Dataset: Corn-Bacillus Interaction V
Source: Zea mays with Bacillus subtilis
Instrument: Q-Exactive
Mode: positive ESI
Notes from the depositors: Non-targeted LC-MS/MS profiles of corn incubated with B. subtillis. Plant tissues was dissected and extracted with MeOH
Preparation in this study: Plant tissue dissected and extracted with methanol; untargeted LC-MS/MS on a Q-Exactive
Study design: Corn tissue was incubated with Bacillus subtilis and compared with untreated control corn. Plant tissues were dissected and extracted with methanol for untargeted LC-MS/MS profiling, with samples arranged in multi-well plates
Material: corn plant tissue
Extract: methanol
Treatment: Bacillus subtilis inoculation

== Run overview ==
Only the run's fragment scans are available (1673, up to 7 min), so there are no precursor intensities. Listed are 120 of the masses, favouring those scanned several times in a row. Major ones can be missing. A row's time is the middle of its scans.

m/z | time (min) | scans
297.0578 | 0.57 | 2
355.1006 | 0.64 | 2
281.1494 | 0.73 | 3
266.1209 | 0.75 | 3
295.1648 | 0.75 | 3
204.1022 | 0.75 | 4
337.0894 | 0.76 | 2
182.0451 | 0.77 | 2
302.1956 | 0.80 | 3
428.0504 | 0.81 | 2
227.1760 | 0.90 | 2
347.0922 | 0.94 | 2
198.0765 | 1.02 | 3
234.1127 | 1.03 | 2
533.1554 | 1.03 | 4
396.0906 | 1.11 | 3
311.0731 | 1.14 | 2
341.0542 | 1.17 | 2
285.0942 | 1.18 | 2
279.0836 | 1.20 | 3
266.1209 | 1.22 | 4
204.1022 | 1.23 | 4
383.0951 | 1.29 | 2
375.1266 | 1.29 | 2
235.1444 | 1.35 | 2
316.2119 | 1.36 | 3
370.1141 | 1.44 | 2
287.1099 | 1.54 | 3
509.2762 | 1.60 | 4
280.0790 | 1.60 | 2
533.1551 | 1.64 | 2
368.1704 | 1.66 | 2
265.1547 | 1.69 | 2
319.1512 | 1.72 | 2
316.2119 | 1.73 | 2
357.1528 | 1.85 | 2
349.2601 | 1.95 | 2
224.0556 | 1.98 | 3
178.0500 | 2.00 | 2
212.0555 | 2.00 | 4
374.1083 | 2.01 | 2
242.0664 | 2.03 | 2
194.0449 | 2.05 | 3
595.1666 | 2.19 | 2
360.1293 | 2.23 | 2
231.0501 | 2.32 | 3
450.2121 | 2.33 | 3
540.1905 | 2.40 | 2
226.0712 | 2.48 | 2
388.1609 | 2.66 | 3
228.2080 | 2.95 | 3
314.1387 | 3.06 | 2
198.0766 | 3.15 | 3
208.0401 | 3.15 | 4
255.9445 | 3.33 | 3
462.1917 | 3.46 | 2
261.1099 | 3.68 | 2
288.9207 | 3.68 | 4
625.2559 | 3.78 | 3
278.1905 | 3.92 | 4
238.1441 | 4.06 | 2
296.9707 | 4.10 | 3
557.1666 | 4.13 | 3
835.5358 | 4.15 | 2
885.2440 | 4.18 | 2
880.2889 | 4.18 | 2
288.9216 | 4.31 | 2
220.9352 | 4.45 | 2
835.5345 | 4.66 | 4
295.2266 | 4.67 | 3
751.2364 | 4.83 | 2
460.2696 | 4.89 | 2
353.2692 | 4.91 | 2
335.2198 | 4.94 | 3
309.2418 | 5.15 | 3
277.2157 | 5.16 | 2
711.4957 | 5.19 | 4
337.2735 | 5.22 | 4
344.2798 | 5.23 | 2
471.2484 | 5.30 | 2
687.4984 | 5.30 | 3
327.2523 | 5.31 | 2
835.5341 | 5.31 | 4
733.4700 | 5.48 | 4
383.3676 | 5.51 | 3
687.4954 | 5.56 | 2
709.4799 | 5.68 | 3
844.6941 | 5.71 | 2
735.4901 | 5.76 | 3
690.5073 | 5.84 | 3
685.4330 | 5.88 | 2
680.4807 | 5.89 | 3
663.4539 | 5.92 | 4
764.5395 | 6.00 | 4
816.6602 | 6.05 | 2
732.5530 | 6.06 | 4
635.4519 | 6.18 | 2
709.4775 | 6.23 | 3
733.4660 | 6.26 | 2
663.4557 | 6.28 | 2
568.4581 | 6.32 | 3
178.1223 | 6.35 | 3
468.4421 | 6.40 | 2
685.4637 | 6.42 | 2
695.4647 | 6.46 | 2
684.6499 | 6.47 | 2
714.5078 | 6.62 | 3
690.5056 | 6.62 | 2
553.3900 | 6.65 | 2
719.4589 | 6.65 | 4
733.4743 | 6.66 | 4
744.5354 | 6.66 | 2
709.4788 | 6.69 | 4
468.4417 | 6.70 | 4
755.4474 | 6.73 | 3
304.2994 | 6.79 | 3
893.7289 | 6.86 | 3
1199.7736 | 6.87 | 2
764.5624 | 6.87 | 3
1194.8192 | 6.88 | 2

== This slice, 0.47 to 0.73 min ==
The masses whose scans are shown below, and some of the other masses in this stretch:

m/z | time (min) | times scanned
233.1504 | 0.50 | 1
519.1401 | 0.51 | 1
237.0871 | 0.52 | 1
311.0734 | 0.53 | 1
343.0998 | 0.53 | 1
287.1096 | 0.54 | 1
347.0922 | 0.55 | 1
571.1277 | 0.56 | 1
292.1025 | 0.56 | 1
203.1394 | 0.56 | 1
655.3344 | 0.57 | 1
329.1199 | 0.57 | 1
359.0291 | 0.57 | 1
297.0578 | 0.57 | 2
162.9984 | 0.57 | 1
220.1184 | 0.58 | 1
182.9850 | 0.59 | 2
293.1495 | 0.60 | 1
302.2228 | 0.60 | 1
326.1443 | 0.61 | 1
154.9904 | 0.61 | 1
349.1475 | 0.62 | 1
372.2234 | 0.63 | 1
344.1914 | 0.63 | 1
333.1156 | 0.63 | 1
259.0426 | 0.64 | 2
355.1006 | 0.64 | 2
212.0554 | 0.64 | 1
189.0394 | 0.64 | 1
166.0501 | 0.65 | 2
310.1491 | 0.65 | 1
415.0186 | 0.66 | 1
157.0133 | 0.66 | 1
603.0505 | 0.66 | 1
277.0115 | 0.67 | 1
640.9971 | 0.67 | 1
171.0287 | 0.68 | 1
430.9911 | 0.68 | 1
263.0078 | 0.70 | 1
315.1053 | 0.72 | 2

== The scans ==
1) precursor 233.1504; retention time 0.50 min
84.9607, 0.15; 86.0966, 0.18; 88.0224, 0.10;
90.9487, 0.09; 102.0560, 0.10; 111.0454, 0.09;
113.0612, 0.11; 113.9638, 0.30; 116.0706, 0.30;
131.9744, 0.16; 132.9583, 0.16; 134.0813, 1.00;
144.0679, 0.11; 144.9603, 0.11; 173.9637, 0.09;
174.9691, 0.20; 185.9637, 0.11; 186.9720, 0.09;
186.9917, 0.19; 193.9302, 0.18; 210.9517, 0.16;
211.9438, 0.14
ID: C10H21N2O4+; most likely C10H20N2O4 as [M+H]+. No structure assigned. Some main peaks are unassigned, so the spectrum may be mixed.

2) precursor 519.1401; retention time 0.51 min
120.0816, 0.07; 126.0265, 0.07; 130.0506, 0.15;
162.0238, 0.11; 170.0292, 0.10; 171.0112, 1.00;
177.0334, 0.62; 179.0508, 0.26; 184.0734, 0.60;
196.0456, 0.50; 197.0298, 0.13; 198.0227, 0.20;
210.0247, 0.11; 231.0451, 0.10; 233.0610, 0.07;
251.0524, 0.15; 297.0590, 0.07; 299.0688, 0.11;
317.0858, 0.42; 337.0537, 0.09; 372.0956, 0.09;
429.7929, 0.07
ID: Small ions: 130.0506 C5H8NO3+, 120.0816 C8H10N+. Formula: undetermined. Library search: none.

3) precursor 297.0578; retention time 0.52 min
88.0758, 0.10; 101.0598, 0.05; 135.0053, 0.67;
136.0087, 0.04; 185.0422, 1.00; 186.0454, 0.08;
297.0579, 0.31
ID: Ion formula probably C11H14NaO8+.
Chance of each structure for C11H14O8 [M+Na]+:
  O=C(OC1OC(CO)C(O)C(O)C1O)c1ccco1 (in silico) 0.13
  Erigeroside, O=c1ccocc1OC1OC(CO)C(O)C(O)C1O 0.03
  not listed 0.84
Fragment ions:
  297.0579 = C11H14NaO8+ precursor
  185.0422 = C6H10NaO5+
  135.0053 = C5H4NaO3+
  101.0598 = C5H9O2+

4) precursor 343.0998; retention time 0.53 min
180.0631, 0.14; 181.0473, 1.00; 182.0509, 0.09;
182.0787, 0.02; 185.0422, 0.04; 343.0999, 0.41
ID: Ion formula probably C13H20NaO9+.
Fragment ions:
  343.0999 = C13H20NaO9+ precursor
  185.0422 = C6H10NaO5+
  181.0473 = C7H10NaO4+

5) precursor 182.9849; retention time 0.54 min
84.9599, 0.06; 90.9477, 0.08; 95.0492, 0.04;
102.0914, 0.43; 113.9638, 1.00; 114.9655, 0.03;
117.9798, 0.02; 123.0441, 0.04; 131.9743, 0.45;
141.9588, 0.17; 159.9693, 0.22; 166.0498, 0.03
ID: Reads as inorganic or metal-containing ion.

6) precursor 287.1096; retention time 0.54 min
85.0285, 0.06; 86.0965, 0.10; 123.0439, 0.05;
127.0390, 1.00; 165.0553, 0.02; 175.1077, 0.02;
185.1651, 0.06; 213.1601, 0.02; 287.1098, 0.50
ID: Small ions: 86.0965 C5H12N+, 85.0285 C4H5O2+. Formula: undetermined. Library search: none.

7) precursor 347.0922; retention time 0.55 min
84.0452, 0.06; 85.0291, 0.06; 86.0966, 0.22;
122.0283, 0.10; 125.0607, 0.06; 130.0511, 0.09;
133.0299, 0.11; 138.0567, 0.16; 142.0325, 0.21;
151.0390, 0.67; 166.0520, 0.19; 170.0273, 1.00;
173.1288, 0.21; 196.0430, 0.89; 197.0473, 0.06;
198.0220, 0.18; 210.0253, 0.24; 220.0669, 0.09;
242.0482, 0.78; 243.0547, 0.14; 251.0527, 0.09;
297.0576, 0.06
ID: C13H19N2O7S+; most likely C13H18N2O7S as [M+H]+. No structure assigned. This scan alone may not settle the call.
Fragment ions:
  242.0482 = C10H12NO4S+
  198.0220 = C8H8NO3S+
  196.0430 = C9H10NO2S+
  170.0273 = C7H8NO2S+
  166.0520 = C11H6N2+•
  151.0390 = C8H7O3+
  142.0325 = C6H8NOS+
  125.0607 = C7H9O2+
  86.0966 = C5H12N+
  85.0291 = C4H5O2+
  84.0452 = C4H6NO+

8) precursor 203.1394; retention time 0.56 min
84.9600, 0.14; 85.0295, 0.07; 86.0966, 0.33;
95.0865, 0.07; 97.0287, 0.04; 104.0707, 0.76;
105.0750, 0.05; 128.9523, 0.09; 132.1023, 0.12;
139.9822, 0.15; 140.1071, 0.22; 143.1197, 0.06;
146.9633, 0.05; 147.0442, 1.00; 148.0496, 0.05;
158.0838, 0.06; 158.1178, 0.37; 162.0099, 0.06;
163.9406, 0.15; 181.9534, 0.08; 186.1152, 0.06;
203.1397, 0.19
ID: C9H19N2O3+; most likely C9H18N2O3 as [M+H]+. No structure assigned. Likely class: Carboxylic acids and derivatives.
Fragment ions:
  203.1397 = C9H19N2O3+ precursor
  158.1178 = C8H16NO2+ (loss of CH3NO)
  140.1071 = C8H14NO+ (loss of CH5NO2)
  132.1023 = C6H14NO2+ (loss of C3H5NO)
  104.0707 = C4H10NO2+ (loss of C5H9NO)
  95.0865 = C7H11+
  86.0966 = C5H12N+
  85.0295 = C4H5O2+

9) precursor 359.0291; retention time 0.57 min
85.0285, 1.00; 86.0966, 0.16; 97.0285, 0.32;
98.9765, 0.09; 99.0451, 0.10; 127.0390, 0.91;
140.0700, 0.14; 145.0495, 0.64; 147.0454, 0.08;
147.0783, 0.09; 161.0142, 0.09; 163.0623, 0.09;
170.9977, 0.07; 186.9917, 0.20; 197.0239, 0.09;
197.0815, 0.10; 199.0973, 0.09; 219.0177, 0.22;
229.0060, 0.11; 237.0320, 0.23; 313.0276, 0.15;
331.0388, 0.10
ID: Small ions: 127.0390 C6H7O3+, 97.0285 C5H5O2+, 86.0966 C5H12N+, 85.0285 C4H5O2+. Commonly read as 86.0966 (leucine or isoleucine immonium), though other structures fit. Formula: undetermined. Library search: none.

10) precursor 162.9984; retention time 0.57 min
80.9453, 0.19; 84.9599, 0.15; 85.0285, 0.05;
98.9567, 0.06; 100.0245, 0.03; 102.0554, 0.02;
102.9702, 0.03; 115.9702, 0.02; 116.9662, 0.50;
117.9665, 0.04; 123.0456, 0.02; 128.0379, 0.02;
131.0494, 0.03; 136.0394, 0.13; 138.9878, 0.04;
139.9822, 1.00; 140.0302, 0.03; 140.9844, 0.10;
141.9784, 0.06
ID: Reads as inorganic or metal-containing ion.

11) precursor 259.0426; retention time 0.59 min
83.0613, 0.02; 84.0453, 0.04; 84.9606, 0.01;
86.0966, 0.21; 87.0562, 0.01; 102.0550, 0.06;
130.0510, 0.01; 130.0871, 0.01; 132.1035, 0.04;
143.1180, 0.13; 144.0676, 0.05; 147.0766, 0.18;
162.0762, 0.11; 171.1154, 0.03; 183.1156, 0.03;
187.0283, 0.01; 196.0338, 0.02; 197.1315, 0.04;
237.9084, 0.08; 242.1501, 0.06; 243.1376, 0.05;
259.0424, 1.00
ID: Formula: undetermined. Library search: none.

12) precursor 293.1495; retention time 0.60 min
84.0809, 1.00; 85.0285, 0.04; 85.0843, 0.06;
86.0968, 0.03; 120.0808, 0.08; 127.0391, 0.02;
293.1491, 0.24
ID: Ion formula probably C15H21N2O4+.
Fragment ions:
  293.1491 = C15H21N2O4+ precursor
  120.0808 = C8H10N+
  84.0809 = C5H10N+

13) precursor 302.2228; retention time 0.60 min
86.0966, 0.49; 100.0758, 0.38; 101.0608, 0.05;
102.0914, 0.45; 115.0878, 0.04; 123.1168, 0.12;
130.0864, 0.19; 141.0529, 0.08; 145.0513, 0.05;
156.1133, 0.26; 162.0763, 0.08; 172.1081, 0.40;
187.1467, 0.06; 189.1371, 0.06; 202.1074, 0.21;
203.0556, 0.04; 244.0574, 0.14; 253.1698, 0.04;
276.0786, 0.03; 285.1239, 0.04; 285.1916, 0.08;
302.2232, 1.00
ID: Small ions: 156.1133 C7H14N3O+, 123.1168 C9H15+, 102.0914 C5H12NO+, 100.0758 C5H10NO+, 86.0966 C5H12N+. Commonly read as 86.0966 (leucine or isoleucine immonium), though other structures fit. Formula: undetermined. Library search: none.

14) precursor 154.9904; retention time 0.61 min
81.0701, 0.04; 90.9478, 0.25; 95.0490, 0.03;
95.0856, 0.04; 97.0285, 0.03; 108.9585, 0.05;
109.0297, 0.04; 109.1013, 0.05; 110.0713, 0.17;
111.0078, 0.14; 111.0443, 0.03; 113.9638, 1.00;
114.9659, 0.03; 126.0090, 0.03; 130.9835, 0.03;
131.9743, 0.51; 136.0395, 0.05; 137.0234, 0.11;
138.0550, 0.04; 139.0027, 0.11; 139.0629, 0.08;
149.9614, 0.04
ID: Reads as inorganic or metal-containing ion.

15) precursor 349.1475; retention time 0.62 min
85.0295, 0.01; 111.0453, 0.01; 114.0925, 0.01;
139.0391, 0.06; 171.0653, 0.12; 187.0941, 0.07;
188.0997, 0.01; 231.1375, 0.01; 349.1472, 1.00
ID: C13H26NaO9+; most likely C13H26O9 as [M+Na]+. No structure assigned.
Fragment ions:
  349.1472 = C13H26NaO9+ precursor
  187.0941 = C7H16NaO4+
  171.0653 = C8H11O4+
  139.0391 = C7H7O3+
  85.0295 = C4H5O2+

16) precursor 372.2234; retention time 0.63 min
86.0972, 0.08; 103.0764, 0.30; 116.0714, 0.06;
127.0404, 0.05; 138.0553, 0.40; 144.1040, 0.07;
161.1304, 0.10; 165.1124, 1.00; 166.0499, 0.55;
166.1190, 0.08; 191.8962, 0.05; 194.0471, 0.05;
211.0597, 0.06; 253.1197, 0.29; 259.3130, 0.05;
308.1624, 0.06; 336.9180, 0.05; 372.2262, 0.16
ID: Small ions: 165.1124 C7H17O4+, 138.0553 C7H8NO2+, 116.0714 C5H10NO2+, 86.0972 C5H12N+. Formula: undetermined. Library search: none.

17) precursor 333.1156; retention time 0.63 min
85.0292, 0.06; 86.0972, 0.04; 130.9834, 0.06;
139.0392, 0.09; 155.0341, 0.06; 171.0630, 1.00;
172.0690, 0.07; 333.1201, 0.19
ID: C12H22NaO9+; most likely C12H22O9 as [M+Na]+. No structure assigned.
Fragment ions:
  171.0630 = C6H12NaO4+
  155.0341 = C7H7O4+
  139.0392 = C7H7O3+
  85.0292 = C4H5O2+

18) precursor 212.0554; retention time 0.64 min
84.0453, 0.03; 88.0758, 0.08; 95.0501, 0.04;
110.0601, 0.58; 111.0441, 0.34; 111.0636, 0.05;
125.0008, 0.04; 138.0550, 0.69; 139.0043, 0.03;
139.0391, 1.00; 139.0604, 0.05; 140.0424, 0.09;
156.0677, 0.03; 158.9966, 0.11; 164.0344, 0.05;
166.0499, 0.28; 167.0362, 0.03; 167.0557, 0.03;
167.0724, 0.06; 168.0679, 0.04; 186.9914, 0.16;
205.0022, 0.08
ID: [M+H]+ of C9H9NO5, probably DIMBOA, COc1ccc2c(c1)OC(O)C(=O)N2O.
Chance of each structure for C9H9NO5 [M+H]+:
  DIMBOA, COc1ccc2c(c1)OC(O)C(=O)N2O 0.73
  2,5-dihydroxy-7-methoxy-4H-1,4-benzoxazin-3-one, COc1cc(O)c2c(c1)OC(O)C(=O)N2 0.03
  not listed 0.24
Fragment ions:
  166.0499 = C8H8NO3+ (loss of CH2O2)
  164.0344 = C8H6NO3+ (loss of CH4O2)
  139.0391 = C7H7O3+ (loss of C2H3NO2)
  138.0550 = C7H8NO2+ (loss of C2H2O3)
  111.0441 = C6H7O2+
  110.0601 = C6H8NO+

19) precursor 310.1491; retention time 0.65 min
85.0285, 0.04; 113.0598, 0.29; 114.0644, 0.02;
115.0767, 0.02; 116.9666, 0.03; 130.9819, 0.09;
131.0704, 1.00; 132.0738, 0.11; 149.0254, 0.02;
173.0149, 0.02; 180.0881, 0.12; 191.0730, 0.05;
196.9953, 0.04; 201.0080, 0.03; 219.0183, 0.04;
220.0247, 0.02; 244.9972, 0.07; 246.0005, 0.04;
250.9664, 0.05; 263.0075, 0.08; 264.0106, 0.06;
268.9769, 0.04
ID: Ion formula probably C12H24NO8+. This scan alone may not settle the call.
Fragment ions:
  131.0704 = C6H11O3+
  113.0598 = C6H9O2+
  85.0285 = C4H5O2+

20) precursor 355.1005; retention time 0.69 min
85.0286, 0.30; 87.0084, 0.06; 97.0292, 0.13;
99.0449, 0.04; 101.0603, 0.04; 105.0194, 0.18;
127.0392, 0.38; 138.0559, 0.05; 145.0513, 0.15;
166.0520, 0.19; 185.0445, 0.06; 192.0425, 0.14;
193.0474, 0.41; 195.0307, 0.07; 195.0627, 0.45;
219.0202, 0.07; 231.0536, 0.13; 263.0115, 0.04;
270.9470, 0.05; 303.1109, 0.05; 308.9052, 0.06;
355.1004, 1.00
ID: C14H20NaO9+; most likely C14H20O9 as [M+Na]+. No structure assigned.
Fragment ions:
  355.1004 = C14H20NaO9+ precursor
  195.0627 = C8H12NaO4+
  193.0474 = C8H10NaO4+
  192.0425 = C10H8O4+•
  185.0445 = C8H9O5+
  127.0392 = C6H7O3+
  101.0603 = C5H9O2+
  99.0449 = C5H7O2+
  97.0292 = C5H5O2+
  87.0084 = C3H3O3+
  85.0286 = C4H5O2+

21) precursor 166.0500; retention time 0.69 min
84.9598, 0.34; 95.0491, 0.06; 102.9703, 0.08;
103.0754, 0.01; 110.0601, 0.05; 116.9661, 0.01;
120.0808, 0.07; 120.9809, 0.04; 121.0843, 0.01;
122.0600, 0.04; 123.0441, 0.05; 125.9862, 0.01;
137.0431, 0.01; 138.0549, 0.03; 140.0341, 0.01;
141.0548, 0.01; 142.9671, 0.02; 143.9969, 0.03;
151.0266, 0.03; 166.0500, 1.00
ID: Ion formula probably C8H8NO3+. Possibly formed in the source.

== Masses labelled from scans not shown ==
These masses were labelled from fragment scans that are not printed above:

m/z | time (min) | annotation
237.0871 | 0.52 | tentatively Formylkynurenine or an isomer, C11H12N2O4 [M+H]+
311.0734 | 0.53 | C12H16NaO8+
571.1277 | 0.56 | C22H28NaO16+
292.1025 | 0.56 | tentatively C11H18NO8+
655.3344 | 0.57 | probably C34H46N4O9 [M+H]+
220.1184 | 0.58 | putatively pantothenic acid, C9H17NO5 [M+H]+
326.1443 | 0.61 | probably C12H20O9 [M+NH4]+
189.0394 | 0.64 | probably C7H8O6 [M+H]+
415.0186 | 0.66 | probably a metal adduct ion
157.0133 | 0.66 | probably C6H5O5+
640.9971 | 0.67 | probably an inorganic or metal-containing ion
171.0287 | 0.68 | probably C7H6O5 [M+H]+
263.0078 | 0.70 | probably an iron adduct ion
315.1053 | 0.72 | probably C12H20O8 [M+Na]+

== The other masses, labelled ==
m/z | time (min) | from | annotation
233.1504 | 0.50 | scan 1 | probably C10H20N2O4 [M+H]+ (the spectrum may be mixed)
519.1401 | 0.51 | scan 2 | unassigned
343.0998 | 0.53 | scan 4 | tentatively C13H20NaO9+
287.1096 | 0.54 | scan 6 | unassigned
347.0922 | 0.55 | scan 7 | probably C13H18N2O7S [M+H]+
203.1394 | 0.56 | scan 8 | probably C9H18N2O3 [M+H]+
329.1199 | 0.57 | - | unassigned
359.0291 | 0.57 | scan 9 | unassigned
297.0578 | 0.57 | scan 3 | tentatively C11H14NaO8+
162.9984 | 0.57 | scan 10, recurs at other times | probably an inorganic or metal-containing ion (perhaps background, or a peak's tail)
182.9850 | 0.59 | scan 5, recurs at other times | probably an inorganic or metal-containing ion (perhaps background, or a peak's tail)
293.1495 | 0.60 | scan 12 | tentatively C15H21N2O4+
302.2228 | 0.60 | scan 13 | unassigned
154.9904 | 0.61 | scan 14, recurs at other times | probably an inorganic or metal-containing ion (perhaps background, or a peak's tail)
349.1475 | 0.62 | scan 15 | probably C13H26O9 [M+Na]+
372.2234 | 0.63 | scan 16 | unassigned
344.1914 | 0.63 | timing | probably [M+NH4]+ of the molecule that gives 349.1475 (C13H26O9)
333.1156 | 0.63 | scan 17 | probably C12H22O9 [M+Na]+
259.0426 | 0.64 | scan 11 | unassigned
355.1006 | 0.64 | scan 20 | probably C14H20O9 [M+Na]+
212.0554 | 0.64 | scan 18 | likely DIMBOA, C9H9NO5 [M+H]+
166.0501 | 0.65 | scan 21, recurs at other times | tentatively C8H8NO3+ (perhaps background, or a peak's tail)
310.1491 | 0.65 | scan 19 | tentatively C12H24NO8+
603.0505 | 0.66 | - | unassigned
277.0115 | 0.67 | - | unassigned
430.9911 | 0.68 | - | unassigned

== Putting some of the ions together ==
- At 0.62 min, 2 masses probably come from one molecule, C13H26O9: 349.1475 [M+Na]+ and 344.1914 [M+NH4]+.